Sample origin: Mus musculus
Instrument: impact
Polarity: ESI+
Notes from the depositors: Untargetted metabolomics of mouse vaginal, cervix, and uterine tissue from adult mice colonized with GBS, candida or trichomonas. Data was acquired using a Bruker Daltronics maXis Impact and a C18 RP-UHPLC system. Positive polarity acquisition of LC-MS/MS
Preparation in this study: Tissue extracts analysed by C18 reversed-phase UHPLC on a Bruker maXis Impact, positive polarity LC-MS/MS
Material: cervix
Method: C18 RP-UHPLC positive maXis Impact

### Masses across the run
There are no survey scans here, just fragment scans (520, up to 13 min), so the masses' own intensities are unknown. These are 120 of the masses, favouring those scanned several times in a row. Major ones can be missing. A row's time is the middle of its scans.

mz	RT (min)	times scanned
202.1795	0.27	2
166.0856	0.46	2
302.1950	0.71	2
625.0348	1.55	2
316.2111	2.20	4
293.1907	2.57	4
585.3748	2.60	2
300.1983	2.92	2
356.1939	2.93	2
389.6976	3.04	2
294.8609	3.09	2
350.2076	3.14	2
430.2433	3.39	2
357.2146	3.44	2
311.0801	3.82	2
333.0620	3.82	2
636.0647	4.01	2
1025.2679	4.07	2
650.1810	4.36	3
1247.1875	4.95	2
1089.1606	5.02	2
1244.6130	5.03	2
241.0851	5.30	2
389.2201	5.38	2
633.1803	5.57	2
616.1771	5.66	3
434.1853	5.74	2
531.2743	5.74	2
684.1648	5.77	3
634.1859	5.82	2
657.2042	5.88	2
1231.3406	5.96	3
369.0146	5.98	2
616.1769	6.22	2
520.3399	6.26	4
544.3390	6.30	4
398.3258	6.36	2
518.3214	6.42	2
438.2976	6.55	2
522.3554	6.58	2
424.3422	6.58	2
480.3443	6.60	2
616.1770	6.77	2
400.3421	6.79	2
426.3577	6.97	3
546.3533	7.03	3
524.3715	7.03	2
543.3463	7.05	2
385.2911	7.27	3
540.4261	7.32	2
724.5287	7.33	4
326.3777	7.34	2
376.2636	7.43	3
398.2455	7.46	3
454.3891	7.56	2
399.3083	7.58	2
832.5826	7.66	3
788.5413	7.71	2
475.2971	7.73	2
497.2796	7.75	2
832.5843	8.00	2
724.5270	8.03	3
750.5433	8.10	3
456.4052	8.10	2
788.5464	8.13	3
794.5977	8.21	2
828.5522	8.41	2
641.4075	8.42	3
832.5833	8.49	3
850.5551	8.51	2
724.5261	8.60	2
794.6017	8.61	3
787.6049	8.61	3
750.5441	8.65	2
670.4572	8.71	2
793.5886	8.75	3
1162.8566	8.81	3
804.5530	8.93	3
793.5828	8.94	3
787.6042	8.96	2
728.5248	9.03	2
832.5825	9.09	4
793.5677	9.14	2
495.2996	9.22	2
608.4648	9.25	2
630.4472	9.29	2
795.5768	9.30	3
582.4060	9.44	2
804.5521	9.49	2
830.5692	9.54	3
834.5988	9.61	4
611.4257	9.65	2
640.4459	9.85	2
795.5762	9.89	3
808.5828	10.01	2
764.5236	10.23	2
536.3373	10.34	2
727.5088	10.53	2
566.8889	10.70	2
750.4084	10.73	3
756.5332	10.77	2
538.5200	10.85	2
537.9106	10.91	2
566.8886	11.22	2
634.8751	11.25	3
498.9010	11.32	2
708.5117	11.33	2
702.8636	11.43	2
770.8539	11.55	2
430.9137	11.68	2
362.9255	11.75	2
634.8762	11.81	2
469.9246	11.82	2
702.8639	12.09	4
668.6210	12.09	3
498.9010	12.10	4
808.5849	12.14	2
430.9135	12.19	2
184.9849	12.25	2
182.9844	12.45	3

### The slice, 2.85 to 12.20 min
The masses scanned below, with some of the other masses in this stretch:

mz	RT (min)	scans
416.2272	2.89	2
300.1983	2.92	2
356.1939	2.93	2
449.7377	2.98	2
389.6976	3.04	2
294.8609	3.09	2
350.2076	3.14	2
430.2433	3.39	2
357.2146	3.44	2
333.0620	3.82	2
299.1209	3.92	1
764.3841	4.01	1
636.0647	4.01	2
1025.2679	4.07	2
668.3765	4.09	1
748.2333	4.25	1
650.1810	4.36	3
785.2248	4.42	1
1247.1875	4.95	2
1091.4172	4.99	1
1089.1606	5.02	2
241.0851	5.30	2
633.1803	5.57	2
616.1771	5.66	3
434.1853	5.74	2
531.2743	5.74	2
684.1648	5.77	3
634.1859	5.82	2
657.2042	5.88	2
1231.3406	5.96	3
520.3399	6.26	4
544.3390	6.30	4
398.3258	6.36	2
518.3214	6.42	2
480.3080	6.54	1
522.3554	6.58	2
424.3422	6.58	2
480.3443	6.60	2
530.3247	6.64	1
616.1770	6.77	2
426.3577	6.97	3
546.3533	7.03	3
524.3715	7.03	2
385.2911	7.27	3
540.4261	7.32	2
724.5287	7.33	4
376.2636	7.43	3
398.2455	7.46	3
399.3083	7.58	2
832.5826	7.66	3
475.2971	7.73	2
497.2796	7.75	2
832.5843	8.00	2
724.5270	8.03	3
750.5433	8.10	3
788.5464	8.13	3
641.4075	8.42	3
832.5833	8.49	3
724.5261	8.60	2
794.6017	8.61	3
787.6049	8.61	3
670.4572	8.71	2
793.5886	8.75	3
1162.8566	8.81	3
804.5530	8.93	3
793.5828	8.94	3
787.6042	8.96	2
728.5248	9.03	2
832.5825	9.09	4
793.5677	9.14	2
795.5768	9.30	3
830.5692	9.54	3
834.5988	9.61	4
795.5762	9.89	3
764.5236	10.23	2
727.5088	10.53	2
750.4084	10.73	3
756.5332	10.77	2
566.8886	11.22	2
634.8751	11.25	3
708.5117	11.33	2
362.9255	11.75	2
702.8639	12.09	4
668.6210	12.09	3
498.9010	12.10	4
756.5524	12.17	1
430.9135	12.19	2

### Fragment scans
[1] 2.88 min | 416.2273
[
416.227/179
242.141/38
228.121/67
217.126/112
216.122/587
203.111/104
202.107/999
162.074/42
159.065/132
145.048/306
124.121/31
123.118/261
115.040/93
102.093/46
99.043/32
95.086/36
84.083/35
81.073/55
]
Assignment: C20H34NO8+; most likely C20H33NO8 as [M+H]+. No structure assigned. This scan alone may not settle the call.
Possible structures for C20H33NO8 [M+H]+ (probability):
- COC(=O)CCC(=O)OC1CC(C)(C)N(CCOC(=O)CCC(=O)O)C(C)(C)C1 (in silico), p=0.17
- not listed, p=0.83

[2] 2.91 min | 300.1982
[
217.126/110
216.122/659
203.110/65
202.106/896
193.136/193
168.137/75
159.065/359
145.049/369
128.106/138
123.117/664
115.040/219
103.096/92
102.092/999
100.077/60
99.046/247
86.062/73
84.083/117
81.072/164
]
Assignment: Likely magnesium adduct ion: MgC12H31NO4Na+.

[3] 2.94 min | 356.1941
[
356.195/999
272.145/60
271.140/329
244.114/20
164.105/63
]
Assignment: C18H27N3NaO3+; most likely C18H27N3O3 as [M+Na]+. No structure assigned. This ion alone may not settle the call.

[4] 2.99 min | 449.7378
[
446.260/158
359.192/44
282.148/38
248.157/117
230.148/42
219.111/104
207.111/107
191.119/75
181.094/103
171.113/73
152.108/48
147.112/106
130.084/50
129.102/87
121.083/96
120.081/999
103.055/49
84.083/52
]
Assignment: By mass alone: 129.102 C6H13N2O+, 120.081 C8H10N+. Possible markers: 120.081 (phenylalanine immonium).

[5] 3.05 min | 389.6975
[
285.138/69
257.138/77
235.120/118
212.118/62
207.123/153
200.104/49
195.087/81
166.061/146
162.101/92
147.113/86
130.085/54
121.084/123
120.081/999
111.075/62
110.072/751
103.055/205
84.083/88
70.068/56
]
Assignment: By mass alone: 147.113 C6H15N2O2+, 120.081 C8H10N+, 103.055 C8H7+. Possible markers: 120.081 (phenylalanine immonium).

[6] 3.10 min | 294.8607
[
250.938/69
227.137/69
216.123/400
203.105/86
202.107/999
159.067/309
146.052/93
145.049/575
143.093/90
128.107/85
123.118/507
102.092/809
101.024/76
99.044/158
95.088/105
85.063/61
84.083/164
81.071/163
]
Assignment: No annotation.

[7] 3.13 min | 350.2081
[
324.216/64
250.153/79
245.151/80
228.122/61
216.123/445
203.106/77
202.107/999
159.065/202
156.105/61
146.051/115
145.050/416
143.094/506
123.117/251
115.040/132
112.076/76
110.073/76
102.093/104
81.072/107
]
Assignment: Tentative composition C18H28N3O4+. This scan alone may not settle the call.
Possible structures for C18H27N3O4 [M+H]+ (probability):
- Leu-Ala-Phe, CC(C)CC(N)C(=O)NC(C)C(=O)NC(Cc1ccccc1)C(=O)O, p=0.05
- Phe-Ala-Ile, CCC(C)C(NC(=O)C(C)NC(=O)C(N)Cc1ccccc1)C(=O)O, p=0.05
- Phe-Ile-Ala, CCC(C)C(NC(=O)C(N)Cc1ccccc1)C(=O)NC(C)C(=O)O, p=0.04
- Ala-Phe-Leu, CC(C)CC(NC(=O)C(Cc1ccccc1)NC(=O)C(C)N)C(=O)O, p=0.03
- Phe-Leu-Ala, CC(C)CC(NC(=O)C(N)Cc1ccccc1)C(=O)NC(C)C(=O)O, p=0.03
- not listed, p=0.80

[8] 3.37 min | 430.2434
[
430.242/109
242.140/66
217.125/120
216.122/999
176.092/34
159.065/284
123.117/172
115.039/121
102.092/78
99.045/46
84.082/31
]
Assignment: Likely COC(=O)CCC(=O)OCCN1C(C)(C)CC(OC(=O)CCC(=O)OC)CC1(C)C (C21H35NO8, [M+H]+). Class: Carboxylic acids and derivatives.
Possible structures for C21H35NO8 [M+H]+ (probability):
- COC(=O)CCC(=O)OCCN1C(C)(C)CC(OC(=O)CCC(=O)OC)CC1(C)C, p=0.78
- not listed, p=0.22

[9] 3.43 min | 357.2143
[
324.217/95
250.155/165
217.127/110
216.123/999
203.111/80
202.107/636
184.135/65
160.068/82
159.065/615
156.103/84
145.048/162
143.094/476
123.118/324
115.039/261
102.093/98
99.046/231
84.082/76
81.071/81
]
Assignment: Likely magnesium adduct ion: MgC17H34N2O2Cl+.

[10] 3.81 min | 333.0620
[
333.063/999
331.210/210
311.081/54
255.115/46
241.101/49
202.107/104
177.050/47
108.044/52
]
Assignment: Ion formula C12H14N4NaO4S+; adduct and structure open. This scan alone may not settle the call.

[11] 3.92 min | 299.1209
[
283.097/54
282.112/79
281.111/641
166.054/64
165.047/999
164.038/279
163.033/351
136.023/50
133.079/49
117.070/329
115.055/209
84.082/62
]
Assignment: Precursor loses H2O to 281.111. Tentatively Cc1ccc2nc(SCC(C)(O)c3ccccc3)[nH]c2c1 (C17H18N2OS, [M+H]+). Class: Benzimidazoles.
Possible structures for C17H18N2OS [M+H]+ (probability):
- Cc1ccc2nc(SCC(C)(O)c3ccccc3)[nH]c2c1, p=0.64
- not listed, p=0.36

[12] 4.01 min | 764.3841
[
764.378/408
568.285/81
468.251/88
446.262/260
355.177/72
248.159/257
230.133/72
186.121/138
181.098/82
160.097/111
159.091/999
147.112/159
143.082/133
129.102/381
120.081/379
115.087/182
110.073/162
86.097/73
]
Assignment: By mass alone: 159.091 C10H11N2+, 120.081 C8H10N+, 115.087 C5H11N2O+, 86.097 C5H12N+. Possible markers: 159.091 (tryptophan immonium), 120.081 (phenylalanine immonium).

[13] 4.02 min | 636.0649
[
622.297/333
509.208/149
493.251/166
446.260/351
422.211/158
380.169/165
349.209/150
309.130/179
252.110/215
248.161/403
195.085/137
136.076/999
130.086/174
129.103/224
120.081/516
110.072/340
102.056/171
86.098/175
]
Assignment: By mass alone: 136.076 C8H10NO+, 130.086 C6H12NO2+, 129.103 C6H13N2O+, 120.081 C8H10N+. Possible markers: 136.076 (tyrosine immonium), 120.081 (phenylalanine immonium).

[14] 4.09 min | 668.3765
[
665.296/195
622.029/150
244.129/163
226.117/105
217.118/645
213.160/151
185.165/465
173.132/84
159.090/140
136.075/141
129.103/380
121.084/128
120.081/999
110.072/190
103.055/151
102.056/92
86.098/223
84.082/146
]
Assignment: By mass alone: 173.132 C13H17+, 129.103 C6H13N2O+, 120.081 C8H10N+. Possible markers: 120.081 (phenylalanine immonium).

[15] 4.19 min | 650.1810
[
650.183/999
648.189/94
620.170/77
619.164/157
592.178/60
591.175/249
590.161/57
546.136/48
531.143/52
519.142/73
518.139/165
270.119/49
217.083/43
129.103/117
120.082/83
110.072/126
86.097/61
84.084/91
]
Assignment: Precursor loses C2H4O2 to 590.161, C5H8O4 to 518.139. By mass alone: 129.103 C6H13N2O+.

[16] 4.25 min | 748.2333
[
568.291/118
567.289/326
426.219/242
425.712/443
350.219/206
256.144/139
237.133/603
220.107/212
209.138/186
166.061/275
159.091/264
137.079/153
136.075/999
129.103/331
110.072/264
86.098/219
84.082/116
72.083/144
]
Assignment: By mass alone: 159.091 C10H11N2+, 129.103 C6H13N2O+. Possible markers: 159.091 (tryptophan immonium).

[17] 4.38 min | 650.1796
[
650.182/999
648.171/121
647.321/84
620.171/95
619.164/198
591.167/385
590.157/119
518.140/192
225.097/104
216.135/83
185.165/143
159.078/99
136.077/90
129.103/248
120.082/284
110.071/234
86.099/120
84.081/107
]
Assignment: Precursor loses C2H4O2 to 590.157. By mass alone: 129.103 C6H13N2O+, 84.081 C5H10N+. Possible markers: 84.081 (lysine or pipecolate immonium).

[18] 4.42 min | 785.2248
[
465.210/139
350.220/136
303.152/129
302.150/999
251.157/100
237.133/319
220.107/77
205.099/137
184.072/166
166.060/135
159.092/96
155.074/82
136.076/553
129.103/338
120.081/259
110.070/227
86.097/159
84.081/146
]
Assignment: By mass alone: 159.092 C10H11N2+, 136.076 C8H10NO+, 129.103 C6H13N2O+, 120.081 C8H10N+, 84.081 C5H10N+. Possible markers: 136.076 (tyrosine immonium), 120.081 (phenylalanine immonium).

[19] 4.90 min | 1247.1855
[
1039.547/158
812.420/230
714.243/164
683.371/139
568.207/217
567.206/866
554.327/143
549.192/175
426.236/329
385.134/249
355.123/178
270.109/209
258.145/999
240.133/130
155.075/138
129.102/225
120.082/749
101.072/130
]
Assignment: By mass alone: 129.102 C6H13N2O+.

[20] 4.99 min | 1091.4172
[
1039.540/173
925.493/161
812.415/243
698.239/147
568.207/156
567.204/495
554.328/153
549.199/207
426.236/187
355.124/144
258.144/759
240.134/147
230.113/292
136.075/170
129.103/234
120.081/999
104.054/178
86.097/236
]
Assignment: Tentatively Desmopressin, N=C(N)NCCCC(NC(=O)C1CCCN1C(=O)C1CSSCCC(=O)NC(Cc2ccc(O)cc2)C(=O)NC(Cc2ccccc2)C(=O)NC(CCC(N)=O)C(=O)NC(CC(N)=O)C(=O)N1)C(=O)NCC(N)=O or a related isomer (C46H64N14O12S2, [M+Na]+).

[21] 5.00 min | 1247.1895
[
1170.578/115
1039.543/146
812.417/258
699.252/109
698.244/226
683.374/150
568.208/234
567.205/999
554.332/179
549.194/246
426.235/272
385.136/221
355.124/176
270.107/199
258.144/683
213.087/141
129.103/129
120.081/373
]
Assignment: By mass alone: 120.081 C8H10N+. Possible markers: 120.081 (phenylalanine immonium).

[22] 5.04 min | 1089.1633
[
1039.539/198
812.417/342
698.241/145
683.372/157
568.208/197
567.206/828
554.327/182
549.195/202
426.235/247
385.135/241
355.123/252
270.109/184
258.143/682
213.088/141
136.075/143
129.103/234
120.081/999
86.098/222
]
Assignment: By mass alone: 129.103 C6H13N2O+, 120.081 C8H10N+. Possible markers: 120.081 (phenylalanine immonium).

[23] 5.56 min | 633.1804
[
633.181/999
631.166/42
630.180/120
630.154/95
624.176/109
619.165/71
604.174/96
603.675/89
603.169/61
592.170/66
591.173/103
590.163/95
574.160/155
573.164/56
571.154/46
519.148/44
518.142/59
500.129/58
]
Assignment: Precursor loses CH2O to 603.169. Tentative composition C28H34NaO15+. This scan alone may not settle the call.

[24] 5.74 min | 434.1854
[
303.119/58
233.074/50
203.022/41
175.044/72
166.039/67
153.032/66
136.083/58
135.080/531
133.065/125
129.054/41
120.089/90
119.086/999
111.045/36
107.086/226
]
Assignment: By mass alone: 135.080 C9H11O+, 119.086 C9H11+, 107.086 C8H11+.

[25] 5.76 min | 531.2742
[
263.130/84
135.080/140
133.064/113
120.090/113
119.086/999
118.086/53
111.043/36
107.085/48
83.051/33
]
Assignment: By mass alone: 119.086 C9H11+, 118.086 C5H12NO2+.

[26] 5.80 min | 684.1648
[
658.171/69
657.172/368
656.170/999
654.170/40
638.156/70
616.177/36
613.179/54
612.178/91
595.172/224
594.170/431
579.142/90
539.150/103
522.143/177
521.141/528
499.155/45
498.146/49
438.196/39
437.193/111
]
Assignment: Precursor loses CO to 656.170. Candidate ion formulas, none certain: C22H38NO21S+, score 0.37.

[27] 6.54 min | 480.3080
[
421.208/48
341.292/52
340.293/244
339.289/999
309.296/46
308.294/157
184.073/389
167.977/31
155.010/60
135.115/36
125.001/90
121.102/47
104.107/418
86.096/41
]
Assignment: Ion formula C23H47NO7P+; adduct and structure open. Class: Glycerophospholipids.

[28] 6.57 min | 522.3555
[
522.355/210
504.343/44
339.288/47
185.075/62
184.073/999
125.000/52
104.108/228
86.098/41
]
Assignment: [M+H]+ of LPC 18:1, C26H52NO7P (rule-based lipid annotation).

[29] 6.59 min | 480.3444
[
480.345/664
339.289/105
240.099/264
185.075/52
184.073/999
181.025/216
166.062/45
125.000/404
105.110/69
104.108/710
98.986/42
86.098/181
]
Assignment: C24H51NO6P+; most likely C24H50NO6P as [M+H]+. No structure assigned. Class: Glycerophospholipids.

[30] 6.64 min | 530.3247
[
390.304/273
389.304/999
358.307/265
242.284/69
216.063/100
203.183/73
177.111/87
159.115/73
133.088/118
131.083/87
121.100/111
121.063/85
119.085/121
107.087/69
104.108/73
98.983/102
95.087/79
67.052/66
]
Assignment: Fragments are those of a lysophosphatidylethanolamine. Mass fits LPE 22:4, C27H48NO7P, as [M+H]+. The chain is known only by its carbons and double bonds.

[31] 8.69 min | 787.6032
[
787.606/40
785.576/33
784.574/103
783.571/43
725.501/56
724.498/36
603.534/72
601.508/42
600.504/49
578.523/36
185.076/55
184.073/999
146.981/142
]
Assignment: Ion formula C44H85NO8P+; adduct and structure open. Class: Glycerophospholipids. The selected precursor is its M+1 isotope peak.

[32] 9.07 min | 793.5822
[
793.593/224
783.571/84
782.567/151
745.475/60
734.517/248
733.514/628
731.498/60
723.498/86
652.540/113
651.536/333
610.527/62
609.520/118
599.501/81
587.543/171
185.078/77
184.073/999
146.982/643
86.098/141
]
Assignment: Tentative composition C42H83NO10P+. The selected precursor is its M+1 isotope peak.

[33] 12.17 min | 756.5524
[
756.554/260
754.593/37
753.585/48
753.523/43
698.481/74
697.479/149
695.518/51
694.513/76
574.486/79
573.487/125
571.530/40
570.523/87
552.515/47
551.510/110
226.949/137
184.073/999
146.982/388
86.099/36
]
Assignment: Precursor loses C3H9N to 697.479. C42H79NO8P+; most likely C42H78NO8P as [M+H]+. No structure assigned. Class: Glycerophospholipids.

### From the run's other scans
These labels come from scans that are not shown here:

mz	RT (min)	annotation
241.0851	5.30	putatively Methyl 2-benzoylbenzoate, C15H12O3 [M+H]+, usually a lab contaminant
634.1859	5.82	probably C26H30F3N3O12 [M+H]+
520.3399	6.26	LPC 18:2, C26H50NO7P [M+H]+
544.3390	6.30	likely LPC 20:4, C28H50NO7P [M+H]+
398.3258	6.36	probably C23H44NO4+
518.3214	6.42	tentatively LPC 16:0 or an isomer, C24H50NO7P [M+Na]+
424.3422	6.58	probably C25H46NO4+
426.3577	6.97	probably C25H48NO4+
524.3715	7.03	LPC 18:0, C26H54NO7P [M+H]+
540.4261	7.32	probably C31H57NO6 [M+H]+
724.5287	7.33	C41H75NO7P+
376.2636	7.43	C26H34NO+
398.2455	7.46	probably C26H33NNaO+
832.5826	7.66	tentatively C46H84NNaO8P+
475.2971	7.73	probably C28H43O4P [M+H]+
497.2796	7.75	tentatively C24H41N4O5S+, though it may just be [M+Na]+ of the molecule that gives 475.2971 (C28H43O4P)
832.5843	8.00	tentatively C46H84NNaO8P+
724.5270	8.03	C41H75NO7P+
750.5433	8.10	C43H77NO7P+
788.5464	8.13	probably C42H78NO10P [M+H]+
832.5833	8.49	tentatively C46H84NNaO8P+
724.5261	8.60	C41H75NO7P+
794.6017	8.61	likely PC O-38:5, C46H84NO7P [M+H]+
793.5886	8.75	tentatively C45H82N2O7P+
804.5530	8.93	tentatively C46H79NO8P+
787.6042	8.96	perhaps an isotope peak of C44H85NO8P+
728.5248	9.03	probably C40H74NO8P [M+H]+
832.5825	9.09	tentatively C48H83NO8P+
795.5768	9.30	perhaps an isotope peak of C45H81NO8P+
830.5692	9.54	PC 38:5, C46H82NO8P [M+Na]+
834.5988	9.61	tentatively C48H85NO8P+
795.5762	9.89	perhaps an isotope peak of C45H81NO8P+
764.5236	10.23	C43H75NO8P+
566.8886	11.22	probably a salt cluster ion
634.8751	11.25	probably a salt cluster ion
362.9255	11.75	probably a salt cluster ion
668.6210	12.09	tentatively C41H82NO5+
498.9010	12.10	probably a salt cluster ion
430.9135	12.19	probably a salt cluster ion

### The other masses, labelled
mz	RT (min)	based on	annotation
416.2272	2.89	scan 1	probably C20H33NO8 [M+H]+
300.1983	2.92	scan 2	probably a magnesium adduct ion
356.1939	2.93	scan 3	probably C18H27N3O3 [M+Na]+
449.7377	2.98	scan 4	no label
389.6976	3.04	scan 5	no label
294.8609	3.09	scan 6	no label
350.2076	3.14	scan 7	tentatively C18H28N3O4+
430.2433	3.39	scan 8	likely COC(=O)CCC(=O)OCCN1C(C)(C)CC(OC(=O)CCC(=O)OC)CC1(C)C, C21H35NO8 [M+H]+, usually a lab contaminant
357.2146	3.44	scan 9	probably a magnesium adduct ion
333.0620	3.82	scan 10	probably C12H14N4NaO4S+
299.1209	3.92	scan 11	tentatively Cc1ccc2nc(SCC(C)(O)c3ccccc3)[nH]c2c1, C17H18N2OS [M+H]+
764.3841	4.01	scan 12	no label
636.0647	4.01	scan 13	no label
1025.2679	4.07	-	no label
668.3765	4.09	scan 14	no label
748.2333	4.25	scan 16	no label
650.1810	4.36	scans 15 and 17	no label
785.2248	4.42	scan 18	no label
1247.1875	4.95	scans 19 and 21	no label
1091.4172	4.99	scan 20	tentatively Desmopressin or an isomer, C46H64N14O12S2 [M+Na]+
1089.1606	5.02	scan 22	no label
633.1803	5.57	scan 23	tentatively C28H34NaO15+
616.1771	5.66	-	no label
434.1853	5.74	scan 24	no label
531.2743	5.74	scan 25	no label
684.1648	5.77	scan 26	no label
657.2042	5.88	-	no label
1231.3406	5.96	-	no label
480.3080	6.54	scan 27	C23H47NO7P+
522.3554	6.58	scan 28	LPC 18:1, C26H52NO7P [M+H]+
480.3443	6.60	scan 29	probably C24H50NO6P [M+H]+
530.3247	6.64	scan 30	LPE 22:4, C27H48NO7P [M+H]+
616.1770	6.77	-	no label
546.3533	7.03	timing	probably [M+Na]+ of the molecule that gives 524.3715 (LPC 18:0)
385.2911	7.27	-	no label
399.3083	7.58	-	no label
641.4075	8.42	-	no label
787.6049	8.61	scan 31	perhaps an isotope peak of C44H85NO8P+
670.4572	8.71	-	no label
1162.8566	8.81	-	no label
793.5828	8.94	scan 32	perhaps an isotope peak of C42H83NO10P+
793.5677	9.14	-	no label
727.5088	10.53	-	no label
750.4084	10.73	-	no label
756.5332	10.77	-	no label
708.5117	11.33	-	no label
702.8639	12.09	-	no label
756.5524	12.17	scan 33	probably C42H78NO8P [M+H]+

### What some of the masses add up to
- At 7.03 min, 2 masses probably come from one molecule, LPC 18:0 (C26H54NO7P): 524.3715 [M+H]+ and 546.3533 [M+Na]+.